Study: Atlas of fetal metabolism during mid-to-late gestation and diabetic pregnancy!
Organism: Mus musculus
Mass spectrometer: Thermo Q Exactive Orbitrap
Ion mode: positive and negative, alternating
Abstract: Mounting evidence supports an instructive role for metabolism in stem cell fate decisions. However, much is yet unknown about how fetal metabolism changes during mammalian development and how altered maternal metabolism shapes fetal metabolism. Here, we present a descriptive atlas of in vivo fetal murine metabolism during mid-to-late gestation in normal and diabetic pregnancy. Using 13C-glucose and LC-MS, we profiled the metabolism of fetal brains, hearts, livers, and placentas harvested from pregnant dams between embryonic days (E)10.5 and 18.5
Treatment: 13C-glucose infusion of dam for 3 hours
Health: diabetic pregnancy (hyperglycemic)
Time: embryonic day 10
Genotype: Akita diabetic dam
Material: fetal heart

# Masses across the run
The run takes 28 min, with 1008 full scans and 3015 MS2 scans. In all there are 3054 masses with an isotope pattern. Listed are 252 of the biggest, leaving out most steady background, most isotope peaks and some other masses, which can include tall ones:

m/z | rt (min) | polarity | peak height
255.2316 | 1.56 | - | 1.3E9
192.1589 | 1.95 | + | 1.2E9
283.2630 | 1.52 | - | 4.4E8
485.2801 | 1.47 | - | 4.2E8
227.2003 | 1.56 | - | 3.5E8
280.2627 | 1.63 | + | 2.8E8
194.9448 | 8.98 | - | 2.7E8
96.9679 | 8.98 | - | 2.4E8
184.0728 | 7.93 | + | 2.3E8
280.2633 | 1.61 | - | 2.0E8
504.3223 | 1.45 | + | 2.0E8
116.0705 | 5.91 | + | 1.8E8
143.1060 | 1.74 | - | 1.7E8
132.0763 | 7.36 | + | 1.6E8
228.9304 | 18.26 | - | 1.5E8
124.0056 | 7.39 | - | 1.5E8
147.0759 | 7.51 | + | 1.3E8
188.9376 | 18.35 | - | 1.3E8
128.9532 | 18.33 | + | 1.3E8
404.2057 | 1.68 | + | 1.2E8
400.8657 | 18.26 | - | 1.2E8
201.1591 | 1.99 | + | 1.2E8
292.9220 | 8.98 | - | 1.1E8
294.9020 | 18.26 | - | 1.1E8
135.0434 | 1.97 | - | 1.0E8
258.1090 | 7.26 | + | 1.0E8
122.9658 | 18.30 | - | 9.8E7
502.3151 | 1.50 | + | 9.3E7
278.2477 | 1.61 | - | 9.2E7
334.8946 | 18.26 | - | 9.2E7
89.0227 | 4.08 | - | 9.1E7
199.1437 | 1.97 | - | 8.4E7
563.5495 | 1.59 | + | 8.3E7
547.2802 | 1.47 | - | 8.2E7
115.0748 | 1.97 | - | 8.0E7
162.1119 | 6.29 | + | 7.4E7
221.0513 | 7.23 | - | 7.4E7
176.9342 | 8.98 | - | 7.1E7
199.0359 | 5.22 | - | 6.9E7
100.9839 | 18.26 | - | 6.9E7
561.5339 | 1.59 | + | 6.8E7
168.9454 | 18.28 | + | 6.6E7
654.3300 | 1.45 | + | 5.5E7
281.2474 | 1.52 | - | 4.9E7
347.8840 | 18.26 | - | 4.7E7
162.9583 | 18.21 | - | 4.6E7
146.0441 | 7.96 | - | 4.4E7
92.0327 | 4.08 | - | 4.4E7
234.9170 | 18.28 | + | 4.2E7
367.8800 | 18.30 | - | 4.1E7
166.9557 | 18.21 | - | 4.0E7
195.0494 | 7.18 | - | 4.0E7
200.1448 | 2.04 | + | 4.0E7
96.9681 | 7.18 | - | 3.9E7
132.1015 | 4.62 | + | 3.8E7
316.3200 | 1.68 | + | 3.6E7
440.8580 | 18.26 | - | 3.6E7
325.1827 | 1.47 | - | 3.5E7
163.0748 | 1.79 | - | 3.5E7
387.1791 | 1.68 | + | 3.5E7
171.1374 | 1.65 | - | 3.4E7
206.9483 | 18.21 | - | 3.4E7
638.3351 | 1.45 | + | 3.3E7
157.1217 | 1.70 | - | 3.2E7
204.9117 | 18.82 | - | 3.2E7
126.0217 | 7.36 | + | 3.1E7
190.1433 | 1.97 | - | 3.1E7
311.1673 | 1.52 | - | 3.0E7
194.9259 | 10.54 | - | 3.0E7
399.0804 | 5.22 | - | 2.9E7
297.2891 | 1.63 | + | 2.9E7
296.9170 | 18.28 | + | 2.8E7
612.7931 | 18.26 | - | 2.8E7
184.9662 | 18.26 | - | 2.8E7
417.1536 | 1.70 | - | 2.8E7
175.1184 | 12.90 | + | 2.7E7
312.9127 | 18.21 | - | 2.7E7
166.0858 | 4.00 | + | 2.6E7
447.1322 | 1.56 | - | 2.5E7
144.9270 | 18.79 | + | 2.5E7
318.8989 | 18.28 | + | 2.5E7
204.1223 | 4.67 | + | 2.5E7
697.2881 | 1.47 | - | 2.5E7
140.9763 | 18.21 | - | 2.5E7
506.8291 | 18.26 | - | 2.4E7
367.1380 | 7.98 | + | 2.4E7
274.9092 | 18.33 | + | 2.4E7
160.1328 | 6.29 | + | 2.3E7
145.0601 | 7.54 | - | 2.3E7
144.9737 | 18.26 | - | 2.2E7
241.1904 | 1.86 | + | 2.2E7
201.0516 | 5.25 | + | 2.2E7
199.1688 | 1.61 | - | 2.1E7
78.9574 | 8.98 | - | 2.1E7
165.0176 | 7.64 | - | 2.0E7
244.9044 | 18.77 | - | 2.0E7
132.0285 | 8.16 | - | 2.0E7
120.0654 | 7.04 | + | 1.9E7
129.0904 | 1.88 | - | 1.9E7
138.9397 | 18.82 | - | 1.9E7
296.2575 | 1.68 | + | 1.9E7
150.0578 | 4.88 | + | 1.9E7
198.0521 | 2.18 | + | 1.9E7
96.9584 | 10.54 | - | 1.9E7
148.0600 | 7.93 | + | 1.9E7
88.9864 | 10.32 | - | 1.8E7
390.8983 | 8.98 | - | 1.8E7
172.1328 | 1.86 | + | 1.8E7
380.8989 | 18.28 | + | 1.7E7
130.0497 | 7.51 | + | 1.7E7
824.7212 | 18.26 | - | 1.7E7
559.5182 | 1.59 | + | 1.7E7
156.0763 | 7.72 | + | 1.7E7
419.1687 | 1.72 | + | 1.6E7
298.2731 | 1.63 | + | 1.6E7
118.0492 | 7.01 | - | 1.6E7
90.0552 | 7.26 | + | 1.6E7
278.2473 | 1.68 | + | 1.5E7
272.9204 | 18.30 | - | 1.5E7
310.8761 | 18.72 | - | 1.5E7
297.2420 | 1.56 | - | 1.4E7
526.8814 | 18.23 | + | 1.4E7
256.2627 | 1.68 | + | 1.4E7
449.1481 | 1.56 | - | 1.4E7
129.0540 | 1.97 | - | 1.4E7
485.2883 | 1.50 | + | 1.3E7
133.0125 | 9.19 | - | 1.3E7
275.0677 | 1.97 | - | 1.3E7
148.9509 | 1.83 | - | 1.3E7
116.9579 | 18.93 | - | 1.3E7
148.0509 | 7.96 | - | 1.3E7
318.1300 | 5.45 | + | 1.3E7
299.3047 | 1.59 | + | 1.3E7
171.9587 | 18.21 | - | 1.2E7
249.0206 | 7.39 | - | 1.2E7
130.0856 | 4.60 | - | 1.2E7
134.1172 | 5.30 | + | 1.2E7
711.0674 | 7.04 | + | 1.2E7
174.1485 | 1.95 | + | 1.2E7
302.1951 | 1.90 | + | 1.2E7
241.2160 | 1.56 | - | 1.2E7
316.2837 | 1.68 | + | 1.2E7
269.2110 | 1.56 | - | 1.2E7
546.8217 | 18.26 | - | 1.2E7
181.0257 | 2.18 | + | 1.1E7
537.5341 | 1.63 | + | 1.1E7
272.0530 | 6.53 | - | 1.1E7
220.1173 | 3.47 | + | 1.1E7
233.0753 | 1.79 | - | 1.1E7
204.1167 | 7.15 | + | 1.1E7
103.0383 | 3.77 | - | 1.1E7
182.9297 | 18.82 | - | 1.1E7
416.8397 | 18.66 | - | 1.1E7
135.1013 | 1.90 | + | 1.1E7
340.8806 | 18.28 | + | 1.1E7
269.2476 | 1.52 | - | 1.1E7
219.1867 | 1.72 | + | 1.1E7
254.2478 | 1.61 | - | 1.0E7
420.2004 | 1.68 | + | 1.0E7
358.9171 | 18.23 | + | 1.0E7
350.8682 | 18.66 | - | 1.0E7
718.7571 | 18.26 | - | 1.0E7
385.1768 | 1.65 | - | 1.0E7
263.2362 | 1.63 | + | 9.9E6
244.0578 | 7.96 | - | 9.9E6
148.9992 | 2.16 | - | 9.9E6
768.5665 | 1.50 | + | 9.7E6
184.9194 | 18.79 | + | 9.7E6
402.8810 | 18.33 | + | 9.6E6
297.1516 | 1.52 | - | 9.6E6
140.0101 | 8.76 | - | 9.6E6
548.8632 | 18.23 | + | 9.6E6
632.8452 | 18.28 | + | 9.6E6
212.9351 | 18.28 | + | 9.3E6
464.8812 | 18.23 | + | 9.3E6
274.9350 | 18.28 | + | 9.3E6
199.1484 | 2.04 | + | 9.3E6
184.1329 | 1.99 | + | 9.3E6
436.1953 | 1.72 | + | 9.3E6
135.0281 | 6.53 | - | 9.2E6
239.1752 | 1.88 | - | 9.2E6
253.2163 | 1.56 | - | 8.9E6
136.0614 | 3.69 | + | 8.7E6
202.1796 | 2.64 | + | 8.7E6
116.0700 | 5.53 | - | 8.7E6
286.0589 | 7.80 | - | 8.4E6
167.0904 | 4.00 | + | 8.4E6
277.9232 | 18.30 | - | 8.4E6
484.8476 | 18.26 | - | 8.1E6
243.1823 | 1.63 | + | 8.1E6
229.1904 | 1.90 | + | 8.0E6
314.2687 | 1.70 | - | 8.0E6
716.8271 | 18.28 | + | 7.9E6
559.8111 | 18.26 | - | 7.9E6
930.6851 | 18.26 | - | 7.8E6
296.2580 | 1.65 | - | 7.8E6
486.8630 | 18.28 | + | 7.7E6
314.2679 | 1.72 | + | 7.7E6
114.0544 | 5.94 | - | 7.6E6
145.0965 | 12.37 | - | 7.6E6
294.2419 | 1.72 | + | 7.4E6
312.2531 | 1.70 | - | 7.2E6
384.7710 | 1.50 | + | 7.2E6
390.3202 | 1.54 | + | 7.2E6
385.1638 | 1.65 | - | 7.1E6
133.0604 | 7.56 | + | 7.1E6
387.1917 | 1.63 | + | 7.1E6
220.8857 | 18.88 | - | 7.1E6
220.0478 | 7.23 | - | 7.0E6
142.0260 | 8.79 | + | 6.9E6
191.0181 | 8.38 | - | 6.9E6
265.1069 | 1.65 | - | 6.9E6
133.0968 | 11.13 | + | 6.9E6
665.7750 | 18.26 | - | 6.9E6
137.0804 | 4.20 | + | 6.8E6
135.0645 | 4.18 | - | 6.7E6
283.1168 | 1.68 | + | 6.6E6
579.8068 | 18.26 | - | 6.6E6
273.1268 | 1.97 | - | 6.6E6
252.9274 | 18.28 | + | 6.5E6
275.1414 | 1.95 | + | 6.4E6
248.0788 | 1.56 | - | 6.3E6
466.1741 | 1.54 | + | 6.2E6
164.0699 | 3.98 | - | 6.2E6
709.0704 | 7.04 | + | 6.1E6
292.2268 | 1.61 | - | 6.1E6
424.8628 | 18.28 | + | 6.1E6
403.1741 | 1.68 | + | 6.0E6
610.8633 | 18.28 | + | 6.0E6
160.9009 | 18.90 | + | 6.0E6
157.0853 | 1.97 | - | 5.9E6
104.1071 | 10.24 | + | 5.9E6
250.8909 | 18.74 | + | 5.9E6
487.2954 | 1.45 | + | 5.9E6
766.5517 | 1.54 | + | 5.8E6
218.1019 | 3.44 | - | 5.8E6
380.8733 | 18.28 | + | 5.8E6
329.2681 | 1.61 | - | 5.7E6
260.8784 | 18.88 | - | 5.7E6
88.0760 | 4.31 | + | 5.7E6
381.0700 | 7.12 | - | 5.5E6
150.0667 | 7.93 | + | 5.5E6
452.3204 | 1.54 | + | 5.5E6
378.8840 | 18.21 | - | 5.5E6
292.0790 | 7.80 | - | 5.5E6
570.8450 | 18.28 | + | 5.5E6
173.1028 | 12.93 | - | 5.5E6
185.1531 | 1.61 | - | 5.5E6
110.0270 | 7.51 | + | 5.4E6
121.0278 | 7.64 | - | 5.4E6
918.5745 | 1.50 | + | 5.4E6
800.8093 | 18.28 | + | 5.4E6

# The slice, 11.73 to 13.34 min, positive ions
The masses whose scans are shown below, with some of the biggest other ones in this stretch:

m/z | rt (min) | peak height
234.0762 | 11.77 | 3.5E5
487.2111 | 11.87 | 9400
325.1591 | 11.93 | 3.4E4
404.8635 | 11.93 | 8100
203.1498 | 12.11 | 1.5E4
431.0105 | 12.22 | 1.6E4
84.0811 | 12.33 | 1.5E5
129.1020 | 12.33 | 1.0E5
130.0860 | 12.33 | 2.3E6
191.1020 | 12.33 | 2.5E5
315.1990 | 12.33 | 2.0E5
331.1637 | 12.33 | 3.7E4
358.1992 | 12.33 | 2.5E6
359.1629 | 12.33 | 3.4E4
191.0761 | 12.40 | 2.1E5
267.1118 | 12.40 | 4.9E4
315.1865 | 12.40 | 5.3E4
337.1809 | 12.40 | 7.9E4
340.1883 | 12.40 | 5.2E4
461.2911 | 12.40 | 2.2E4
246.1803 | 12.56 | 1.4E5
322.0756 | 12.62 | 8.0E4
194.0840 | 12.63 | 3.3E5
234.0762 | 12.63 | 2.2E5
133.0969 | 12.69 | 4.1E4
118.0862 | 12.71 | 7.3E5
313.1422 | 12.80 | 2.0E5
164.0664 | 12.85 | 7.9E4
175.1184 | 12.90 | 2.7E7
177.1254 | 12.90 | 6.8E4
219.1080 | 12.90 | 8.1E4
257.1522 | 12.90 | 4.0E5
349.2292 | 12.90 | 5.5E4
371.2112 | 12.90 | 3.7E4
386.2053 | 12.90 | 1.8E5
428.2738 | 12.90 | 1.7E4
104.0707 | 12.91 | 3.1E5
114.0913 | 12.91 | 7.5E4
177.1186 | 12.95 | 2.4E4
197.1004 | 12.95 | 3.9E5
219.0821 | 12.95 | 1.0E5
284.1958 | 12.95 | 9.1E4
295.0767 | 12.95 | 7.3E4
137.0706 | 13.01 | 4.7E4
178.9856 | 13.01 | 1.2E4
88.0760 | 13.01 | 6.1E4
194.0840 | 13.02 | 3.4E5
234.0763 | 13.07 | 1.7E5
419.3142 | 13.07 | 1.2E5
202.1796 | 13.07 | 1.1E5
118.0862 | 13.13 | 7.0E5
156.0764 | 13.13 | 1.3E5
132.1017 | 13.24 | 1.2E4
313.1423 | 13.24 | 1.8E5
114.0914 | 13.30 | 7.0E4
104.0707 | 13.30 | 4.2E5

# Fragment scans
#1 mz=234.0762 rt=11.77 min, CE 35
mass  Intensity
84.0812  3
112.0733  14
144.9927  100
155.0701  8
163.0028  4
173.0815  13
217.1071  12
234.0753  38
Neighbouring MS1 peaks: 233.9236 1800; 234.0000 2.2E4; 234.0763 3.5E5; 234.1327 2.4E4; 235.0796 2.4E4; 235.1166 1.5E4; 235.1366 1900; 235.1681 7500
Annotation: [M+Na]+ of C7H17NO4S; best candidate, uncertain: C[N+](C)(CCO)CCCS(=O)(=O)[O-]. Confidence 0.59. Likely class: Organic sulfonic acids and derivatives.
Possible structures for C7H17NO4S [M+Na]+ (probability):
C[N+](C)(CCO)CCCS(=O)(=O)[O-] 59%
not listed 41%
Peak assignments:
112.0733 C4H11NNaO+ loss of C3H6O3S
144.9927 C3H6NaO3S+ loss of C4H11NO
163.0028 C3H8NaO4S+ loss of C4H9N
234.0753 C7H17NNaO4S+ (precursor)

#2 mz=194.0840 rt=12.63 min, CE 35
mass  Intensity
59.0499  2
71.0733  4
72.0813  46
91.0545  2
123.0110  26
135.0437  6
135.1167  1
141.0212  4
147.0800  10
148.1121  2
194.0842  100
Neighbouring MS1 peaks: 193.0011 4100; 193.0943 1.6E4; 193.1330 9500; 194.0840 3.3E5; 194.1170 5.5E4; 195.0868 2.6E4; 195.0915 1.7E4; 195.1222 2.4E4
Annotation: Best ion formula, uncertain: C7H16NO3S+. Confidence 0.77.
Peak assignments:
72.0813 C4H10N+ loss of C3H6O3S
123.0110 C3H7O3S+ loss of C4H9N
194.0842 C7H16NO3S+ (precursor)

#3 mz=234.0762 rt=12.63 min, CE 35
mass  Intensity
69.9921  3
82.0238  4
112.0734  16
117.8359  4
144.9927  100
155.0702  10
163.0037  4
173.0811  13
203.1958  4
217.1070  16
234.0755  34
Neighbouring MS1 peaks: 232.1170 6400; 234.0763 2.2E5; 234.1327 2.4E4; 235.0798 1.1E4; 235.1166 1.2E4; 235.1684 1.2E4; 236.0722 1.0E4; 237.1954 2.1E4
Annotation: [M+Na]+ of C7H17NO4S; best candidate, uncertain: C[N+](C)(CCO)CCCS(=O)(=O)[O-]. Confidence 0.59. Likely class: Organic sulfonic acids and derivatives.
Possible structures for C7H17NO4S [M+Na]+ (probability):
C[N+](C)(CCO)CCCS(=O)(=O)[O-] 59%
not listed 41%
Peak assignments:
112.0734 C4H11NNaO+ loss of C3H6O3S
144.9927 C3H6NaO3S+ loss of C4H11NO
234.0755 C7H17NNaO4S+ (precursor)

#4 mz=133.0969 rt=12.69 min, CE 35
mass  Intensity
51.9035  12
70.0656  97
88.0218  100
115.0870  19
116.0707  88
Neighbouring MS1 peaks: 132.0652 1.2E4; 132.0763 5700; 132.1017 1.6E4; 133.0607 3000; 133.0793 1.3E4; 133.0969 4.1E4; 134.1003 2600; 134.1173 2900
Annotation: [M+H]+ of C5H12N2O2, probably Ornithine, NCCCC(N)C(=O)O. Confidence 0.79. Likely class: Carboxylic acids and derivatives.
Possible structures for C5H12N2O2 [M+H]+ (probability):
Ornithine, NCCCC(N)C(=O)O 79%
not listed 21%
Peak assignments:
70.0656 C4H8N+ loss of CH5NO2
115.0870 C5H11N2O+ loss of H2O
116.0707 C5H10NO2+ loss of NH3

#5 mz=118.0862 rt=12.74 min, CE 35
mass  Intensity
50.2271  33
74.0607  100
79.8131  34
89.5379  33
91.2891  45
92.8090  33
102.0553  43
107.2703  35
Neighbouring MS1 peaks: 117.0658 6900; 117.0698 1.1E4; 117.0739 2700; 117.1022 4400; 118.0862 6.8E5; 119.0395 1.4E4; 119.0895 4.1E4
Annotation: The ion is C5H12NO2+. Some main peaks are unassigned, so the spectrum may be mixed.

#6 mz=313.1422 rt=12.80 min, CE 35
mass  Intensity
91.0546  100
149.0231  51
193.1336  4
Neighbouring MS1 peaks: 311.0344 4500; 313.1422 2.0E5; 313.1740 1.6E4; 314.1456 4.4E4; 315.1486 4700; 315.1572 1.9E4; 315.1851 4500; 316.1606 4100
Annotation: [M+H]+ of C19H20O4; probably Benzyl butyl phthalate, CCCCOC(=O)c1ccccc1C(=O)OCc1ccccc1 or a near isomer. Confidence 0.86. Likely class: Benzene and substituted derivatives.
Peak assignments:
91.0546 C7H7+
149.0231 C8H5O3+ loss of C11H16O

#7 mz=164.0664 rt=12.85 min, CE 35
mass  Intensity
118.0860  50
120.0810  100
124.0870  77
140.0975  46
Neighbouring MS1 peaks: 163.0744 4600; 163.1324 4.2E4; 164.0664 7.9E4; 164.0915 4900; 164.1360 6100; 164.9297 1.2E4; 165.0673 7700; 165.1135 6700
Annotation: Probably not a sample metabolite as such: magnesium adduct ion, MgC6H10N3O+. A better scan would help confirm this. Confidence 0.86.

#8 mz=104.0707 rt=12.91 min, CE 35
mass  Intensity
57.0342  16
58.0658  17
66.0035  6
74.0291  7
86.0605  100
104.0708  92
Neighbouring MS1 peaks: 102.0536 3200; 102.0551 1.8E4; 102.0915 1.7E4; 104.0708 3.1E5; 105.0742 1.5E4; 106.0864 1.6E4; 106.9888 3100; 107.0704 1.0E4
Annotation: [M+H]+ of C4H9NO2; best candidate, uncertain: 3-aminoisobutanoic acid, CC(CN)C(=O)O. Confidence 0.62.
Possible structures for C4H9NO2 [M+H]+ (probability):
3-aminoisobutanoic acid, CC(CN)C(=O)O 62%
not listed 38%
Peak assignments:
57.0342 C3H5O+ loss of CH5NO
58.0658 C3H8N+ loss of CH2O2
86.0605 C4H8NO+ loss of H2O
104.0708 C4H10NO2+ (precursor)

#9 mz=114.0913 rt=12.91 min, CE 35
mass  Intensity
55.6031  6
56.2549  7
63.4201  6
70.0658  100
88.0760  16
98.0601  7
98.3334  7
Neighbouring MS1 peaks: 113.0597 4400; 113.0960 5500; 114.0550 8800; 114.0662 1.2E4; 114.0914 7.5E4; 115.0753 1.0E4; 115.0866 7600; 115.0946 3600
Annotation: Likely formula C6H11NO ([M+H]+, ion C6H12NO+). Confidence 0.74.
Possible structures for C6H11NO [M+H]+ (probability):
2,4,5-trimethyl-2,5-dihydro-1,3-oxazole, CC1=NC(C)OC1C 26%
not listed 74%
Peak assignments:
70.0658 C4H8N+ loss of C2H4O
88.0760 C4H10NO+ loss of C2H2
98.0601 C5H8NO+ loss of CH4

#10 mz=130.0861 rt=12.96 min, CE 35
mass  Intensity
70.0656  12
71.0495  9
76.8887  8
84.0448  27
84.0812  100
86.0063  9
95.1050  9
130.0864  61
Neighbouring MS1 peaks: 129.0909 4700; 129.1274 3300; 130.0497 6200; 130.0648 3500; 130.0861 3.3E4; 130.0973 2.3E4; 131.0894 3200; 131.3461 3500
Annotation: [M+H]+ of C6H11NO2; best candidate, uncertain: Pipecolic acid, O=C(O)C1CCCCN1. Confidence 0.68. Likely class: Carboxylic acids and derivatives. The spectrum may be mixed.
Possible structures for C6H11NO2 [M+H]+ (probability):
Pipecolic acid, O=C(O)C1CCCCN1 68%
not listed 32%
Peak assignments:
70.0656 C4H8N+ loss of C2H4O2
71.0495 C4H7O+ loss of C2H5NO
84.0448 C4H6NO+ loss of C2H6O
84.0812 C5H10N+ loss of CH2O2
130.0864 C6H12NO2+ (precursor)

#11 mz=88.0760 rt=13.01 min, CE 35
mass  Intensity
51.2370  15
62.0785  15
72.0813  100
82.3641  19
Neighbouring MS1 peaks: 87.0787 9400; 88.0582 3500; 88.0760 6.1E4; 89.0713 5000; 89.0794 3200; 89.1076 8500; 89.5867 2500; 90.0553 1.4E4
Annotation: Best ion formula, uncertain: C4H10NO+.

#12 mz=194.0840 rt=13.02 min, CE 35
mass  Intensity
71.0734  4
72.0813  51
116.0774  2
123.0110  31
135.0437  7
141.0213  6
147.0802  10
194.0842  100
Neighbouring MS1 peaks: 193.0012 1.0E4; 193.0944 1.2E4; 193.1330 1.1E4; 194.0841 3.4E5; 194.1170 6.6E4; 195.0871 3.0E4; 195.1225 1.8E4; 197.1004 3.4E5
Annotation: Best ion formula, uncertain: C7H16NO3S+. Confidence 0.77.
Peak assignments:
72.0813 C4H10N+ loss of C3H6O3S
123.0110 C3H7O3S+ loss of C4H9N
194.0842 C7H16NO3S+ (precursor)

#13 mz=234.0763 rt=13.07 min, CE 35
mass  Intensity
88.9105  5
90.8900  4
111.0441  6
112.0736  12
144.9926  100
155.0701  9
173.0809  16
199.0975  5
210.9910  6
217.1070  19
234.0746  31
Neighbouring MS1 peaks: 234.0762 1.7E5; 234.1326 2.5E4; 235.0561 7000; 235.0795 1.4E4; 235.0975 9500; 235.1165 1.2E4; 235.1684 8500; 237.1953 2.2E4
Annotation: [M+Na]+ of C7H17NO4S; best candidate, uncertain: C[N+](C)(CCO)CCCS(=O)(=O)[O-]. Confidence 0.59. Likely class: Organic sulfonic acids and derivatives.
Possible structures for C7H17NO4S [M+Na]+ (probability):
C[N+](C)(CCO)CCCS(=O)(=O)[O-] 59%
not listed 41%
Peak assignments:
111.0441 C6H7O2+
112.0736 C4H11NNaO+ loss of C3H6O3S
144.9926 C3H6NaO3S+ loss of C4H11NO
234.0746 C7H17NNaO4S+ (precursor)

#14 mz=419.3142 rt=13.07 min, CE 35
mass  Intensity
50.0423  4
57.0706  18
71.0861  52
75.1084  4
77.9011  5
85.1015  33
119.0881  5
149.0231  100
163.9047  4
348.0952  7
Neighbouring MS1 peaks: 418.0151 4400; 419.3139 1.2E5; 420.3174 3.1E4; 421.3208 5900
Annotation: Likely formula C26H42O4 ([M+H]+, ion C26H43O4+). Confidence 0.97. Likely class: Benzene and substituted derivatives.
Peak assignments:
57.0706 C4H9+
71.0861 C5H11+
85.1015 C6H13+
149.0231 C8H5O3+

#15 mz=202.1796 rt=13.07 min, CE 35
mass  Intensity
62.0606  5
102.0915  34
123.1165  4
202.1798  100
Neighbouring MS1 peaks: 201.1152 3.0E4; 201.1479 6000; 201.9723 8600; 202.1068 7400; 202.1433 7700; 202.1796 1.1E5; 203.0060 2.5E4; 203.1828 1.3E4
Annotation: [M+H]+ of C11H23NO2, probably 4-Hydroxy-1-(2-hydroxyethyl)-2,2,6,6-tetramethylpiperidine, CC1(C)CC(O)CC(C)(C)N1CCO. Confidence 0.78. Likely class: Piperidines.
Possible structures for C11H23NO2 [M+H]+ (probability):
4-Hydroxy-1-(2-hydroxyethyl)-2,2,6,6-tetramethylpiperidine, CC1(C)CC(O)CC(C)(C)N1CCO 78%
1-(2-hydroxyethyl)-2,2,5,6-tetramethylpiperidin-4-ol, CC1C(O)CC(C)(C)N(CCO)C1C 4%
1-(2-hydroxyethyl)-2,2,5,5-tetramethylpiperidin-4-ol, CC1(C)CN(CCO)C(C)(C)CC1O 4%
not listed 14%
Peak assignments:
62.0606 C2H8NO+ loss of C9H16O
102.0915 C5H12NO+ loss of C6H12O
123.1165 C9H15+
202.1798 C11H24NO2+ (precursor)

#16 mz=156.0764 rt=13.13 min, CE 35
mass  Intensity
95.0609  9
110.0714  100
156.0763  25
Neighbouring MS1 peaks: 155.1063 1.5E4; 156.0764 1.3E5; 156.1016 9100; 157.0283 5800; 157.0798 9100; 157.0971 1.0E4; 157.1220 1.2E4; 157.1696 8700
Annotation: [M+H]+ of C6H9N3O2, probably histidine, NC(Cc1c[nH]cn1)C(=O)O. Confidence 0.90. Likely class: Carboxylic acids and derivatives.
Possible structures for C6H9N3O2 [M+H]+ (probability):
histidine, NC(Cc1c[nH]cn1)C(=O)O 90%
not listed 10%
Peak assignments:
95.0609 C5H7N2+ loss of CH3NO2
110.0714 C5H8N3+ histidine immonium
156.0763 C6H10N3O2+ (precursor)

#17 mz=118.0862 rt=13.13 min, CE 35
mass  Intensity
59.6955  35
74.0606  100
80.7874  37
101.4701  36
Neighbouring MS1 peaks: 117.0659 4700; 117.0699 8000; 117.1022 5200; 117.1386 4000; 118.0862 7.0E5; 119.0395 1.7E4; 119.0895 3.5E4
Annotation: The ion is C5H12NO2+. A better scan would help confirm this.

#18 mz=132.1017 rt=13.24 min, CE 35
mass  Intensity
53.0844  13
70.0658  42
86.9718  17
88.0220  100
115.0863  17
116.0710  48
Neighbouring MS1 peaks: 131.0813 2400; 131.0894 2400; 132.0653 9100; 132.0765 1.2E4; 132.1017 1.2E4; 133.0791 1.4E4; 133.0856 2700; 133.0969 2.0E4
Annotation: Likely formula C6H13NO2 ([M+H]+, ion C6H14NO2+). Some main peaks are unassigned, so the spectrum may be mixed. The spectrum may be mixed.

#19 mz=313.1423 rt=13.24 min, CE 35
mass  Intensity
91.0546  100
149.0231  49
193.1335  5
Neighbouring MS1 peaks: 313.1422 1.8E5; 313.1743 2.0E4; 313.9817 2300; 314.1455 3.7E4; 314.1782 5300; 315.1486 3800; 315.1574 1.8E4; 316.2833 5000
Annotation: [M+H]+ of C19H20O4; probably Benzyl butyl phthalate, CCCCOC(=O)c1ccccc1C(=O)OCc1ccccc1 or a near isomer. Confidence 0.86. Likely class: Benzene and substituted derivatives.
Peak assignments:
91.0546 C7H7+
149.0231 C8H5O3+ loss of C11H16O

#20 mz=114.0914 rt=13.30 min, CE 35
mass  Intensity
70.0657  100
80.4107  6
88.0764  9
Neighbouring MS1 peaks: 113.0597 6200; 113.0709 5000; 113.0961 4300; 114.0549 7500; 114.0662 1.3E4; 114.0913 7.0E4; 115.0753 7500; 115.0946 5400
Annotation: Likely formula C6H11NO ([M+H]+, ion C6H12NO+). Confidence 0.84.
Possible structures for C6H13NO2 [M+H-H2O]+ (probability):
4-(2-Hydroxyethyl)morpholine, OCCN1CCOCC1 17%
not listed 83%
Peak assignments:
70.0657 C4H8N+ loss of C2H4O
88.0764 C4H10NO+ loss of C2H2

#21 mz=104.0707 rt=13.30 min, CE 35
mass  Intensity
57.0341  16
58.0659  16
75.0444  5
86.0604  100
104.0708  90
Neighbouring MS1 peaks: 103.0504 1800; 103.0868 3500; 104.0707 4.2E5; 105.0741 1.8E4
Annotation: [M+H]+ of C4H9NO2; best candidate, uncertain: 3-aminoisobutanoic acid, CC(CN)C(=O)O. Confidence 0.62.
Possible structures for C4H9NO2 [M+H]+ (probability):
3-aminoisobutanoic acid, CC(CN)C(=O)O 62%
not listed 38%
Peak assignments:
57.0341 C3H5O+ loss of CH5NO
58.0659 C3H8N+ loss of CH2O2
75.0444 C3H7O2+ loss of CH3N
86.0604 C4H8NO+ loss of H2O
104.0708 C4H10NO2+ (precursor)

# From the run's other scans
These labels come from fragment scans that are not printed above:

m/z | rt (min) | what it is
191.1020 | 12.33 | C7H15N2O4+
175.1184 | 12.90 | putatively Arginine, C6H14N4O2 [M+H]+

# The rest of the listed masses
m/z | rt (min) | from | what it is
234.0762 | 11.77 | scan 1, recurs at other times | tentatively C[N+](C)(CCO)CCCS(=O)(=O)[O-], C7H17NO4S [M+Na]+, usually a lab contaminant (perhaps background, or a peak's tail)
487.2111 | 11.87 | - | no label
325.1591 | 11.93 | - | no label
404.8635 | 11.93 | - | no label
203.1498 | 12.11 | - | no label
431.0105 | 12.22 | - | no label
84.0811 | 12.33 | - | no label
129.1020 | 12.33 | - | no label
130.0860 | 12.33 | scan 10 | tentatively Pipecolic acid, C6H11NO2 [M+H]+ (the spectrum may be mixed)
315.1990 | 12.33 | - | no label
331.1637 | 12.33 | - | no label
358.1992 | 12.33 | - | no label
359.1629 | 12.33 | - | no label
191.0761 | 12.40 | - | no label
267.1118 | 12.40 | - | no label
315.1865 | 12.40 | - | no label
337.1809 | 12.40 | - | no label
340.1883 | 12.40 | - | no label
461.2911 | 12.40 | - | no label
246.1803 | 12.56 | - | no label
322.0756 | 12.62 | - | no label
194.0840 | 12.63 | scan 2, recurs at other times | tentatively C7H16NO3S+ (perhaps background, or a peak's tail)
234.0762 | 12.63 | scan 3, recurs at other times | tentatively C[N+](C)(CCO)CCCS(=O)(=O)[O-], C7H17NO4S [M+Na]+, usually a lab contaminant (perhaps background, or a peak's tail)
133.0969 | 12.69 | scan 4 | likely Ornithine, C5H12N2O2 [M+H]+
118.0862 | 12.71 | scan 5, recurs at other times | probably C5H12NO2+ (the spectrum may be mixed) (perhaps background, or a peak's tail)
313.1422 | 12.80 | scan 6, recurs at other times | likely Benzyl butyl phthalate or an isomer, C19H20O4 [M+H]+, usually a lab contaminant (perhaps background, or a peak's tail)
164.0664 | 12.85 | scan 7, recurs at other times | probably a magnesium adduct ion (perhaps background, or a peak's tail)
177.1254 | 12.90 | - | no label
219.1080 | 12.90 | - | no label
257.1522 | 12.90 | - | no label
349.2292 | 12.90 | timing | probably [2M+H]+ of the molecule that gives 175.1184 (putatively Arginine)
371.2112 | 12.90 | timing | probably [2M+Na]+ of the molecule that gives 175.1184 (putatively Arginine)
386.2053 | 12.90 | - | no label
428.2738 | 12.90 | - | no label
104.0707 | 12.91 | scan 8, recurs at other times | tentatively 3-aminoisobutanoic acid, C4H9NO2 [M+H]+ (perhaps background, or a peak's tail)
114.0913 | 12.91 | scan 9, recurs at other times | probably C6H11NO [M+H]+ (perhaps background, or a peak's tail)
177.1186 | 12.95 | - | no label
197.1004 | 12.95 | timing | probably [M+Na]+ of the molecule that gives 175.1184 (putatively Arginine)
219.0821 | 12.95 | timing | probably [M+2Na-H]+ of the molecule that gives 175.1184 (putatively Arginine)
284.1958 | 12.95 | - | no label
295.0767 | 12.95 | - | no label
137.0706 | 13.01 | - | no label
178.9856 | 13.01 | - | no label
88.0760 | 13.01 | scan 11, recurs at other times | tentatively C4H10NO+ (perhaps background, or a peak's tail)
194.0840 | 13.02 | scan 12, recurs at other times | tentatively C7H16NO3S+ (perhaps background, or a peak's tail)
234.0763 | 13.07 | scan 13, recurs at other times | tentatively C[N+](C)(CCO)CCCS(=O)(=O)[O-], C7H17NO4S [M+Na]+, usually a lab contaminant (perhaps background, or a peak's tail)
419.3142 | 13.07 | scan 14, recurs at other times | probably C26H42O4 [M+H]+ (perhaps background, or a peak's tail)
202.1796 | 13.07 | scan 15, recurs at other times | likely 4-Hydroxy-1-(2-hydroxyethyl)-2,2,6,6-tetramethylpiperidine, C11H23NO2 [M+H]+, usually a lab contaminant (perhaps background, or a peak's tail)
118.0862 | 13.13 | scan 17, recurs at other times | probably C5H12NO2+ (perhaps background, or a peak's tail)
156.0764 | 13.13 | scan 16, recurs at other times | likely histidine, C6H9N3O2 [M+H]+ (perhaps background, or a peak's tail)
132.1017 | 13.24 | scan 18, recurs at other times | probably C6H13NO2 [M+H]+ (the spectrum may be mixed) (perhaps background, or a peak's tail)
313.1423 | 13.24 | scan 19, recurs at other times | likely Benzyl butyl phthalate or an isomer, C19H20O4 [M+H]+, usually a lab contaminant (perhaps background, or a peak's tail)
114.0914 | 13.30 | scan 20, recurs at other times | probably C6H11NO [M+H]+ (perhaps background, or a peak's tail)
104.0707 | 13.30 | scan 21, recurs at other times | tentatively 3-aminoisobutanoic acid, C4H9NO2 [M+H]+ (perhaps background, or a peak's tail)

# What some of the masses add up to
- At 12.90 min, 5 masses probably come from one molecule, putatively Arginine (C6H14N4O2): 175.1184 [M+H]+, 197.1004 [M+Na]+, 219.0821 [M+2Na-H]+, 349.2292 [2M+H]+ and 371.2112 [2M+Na]+.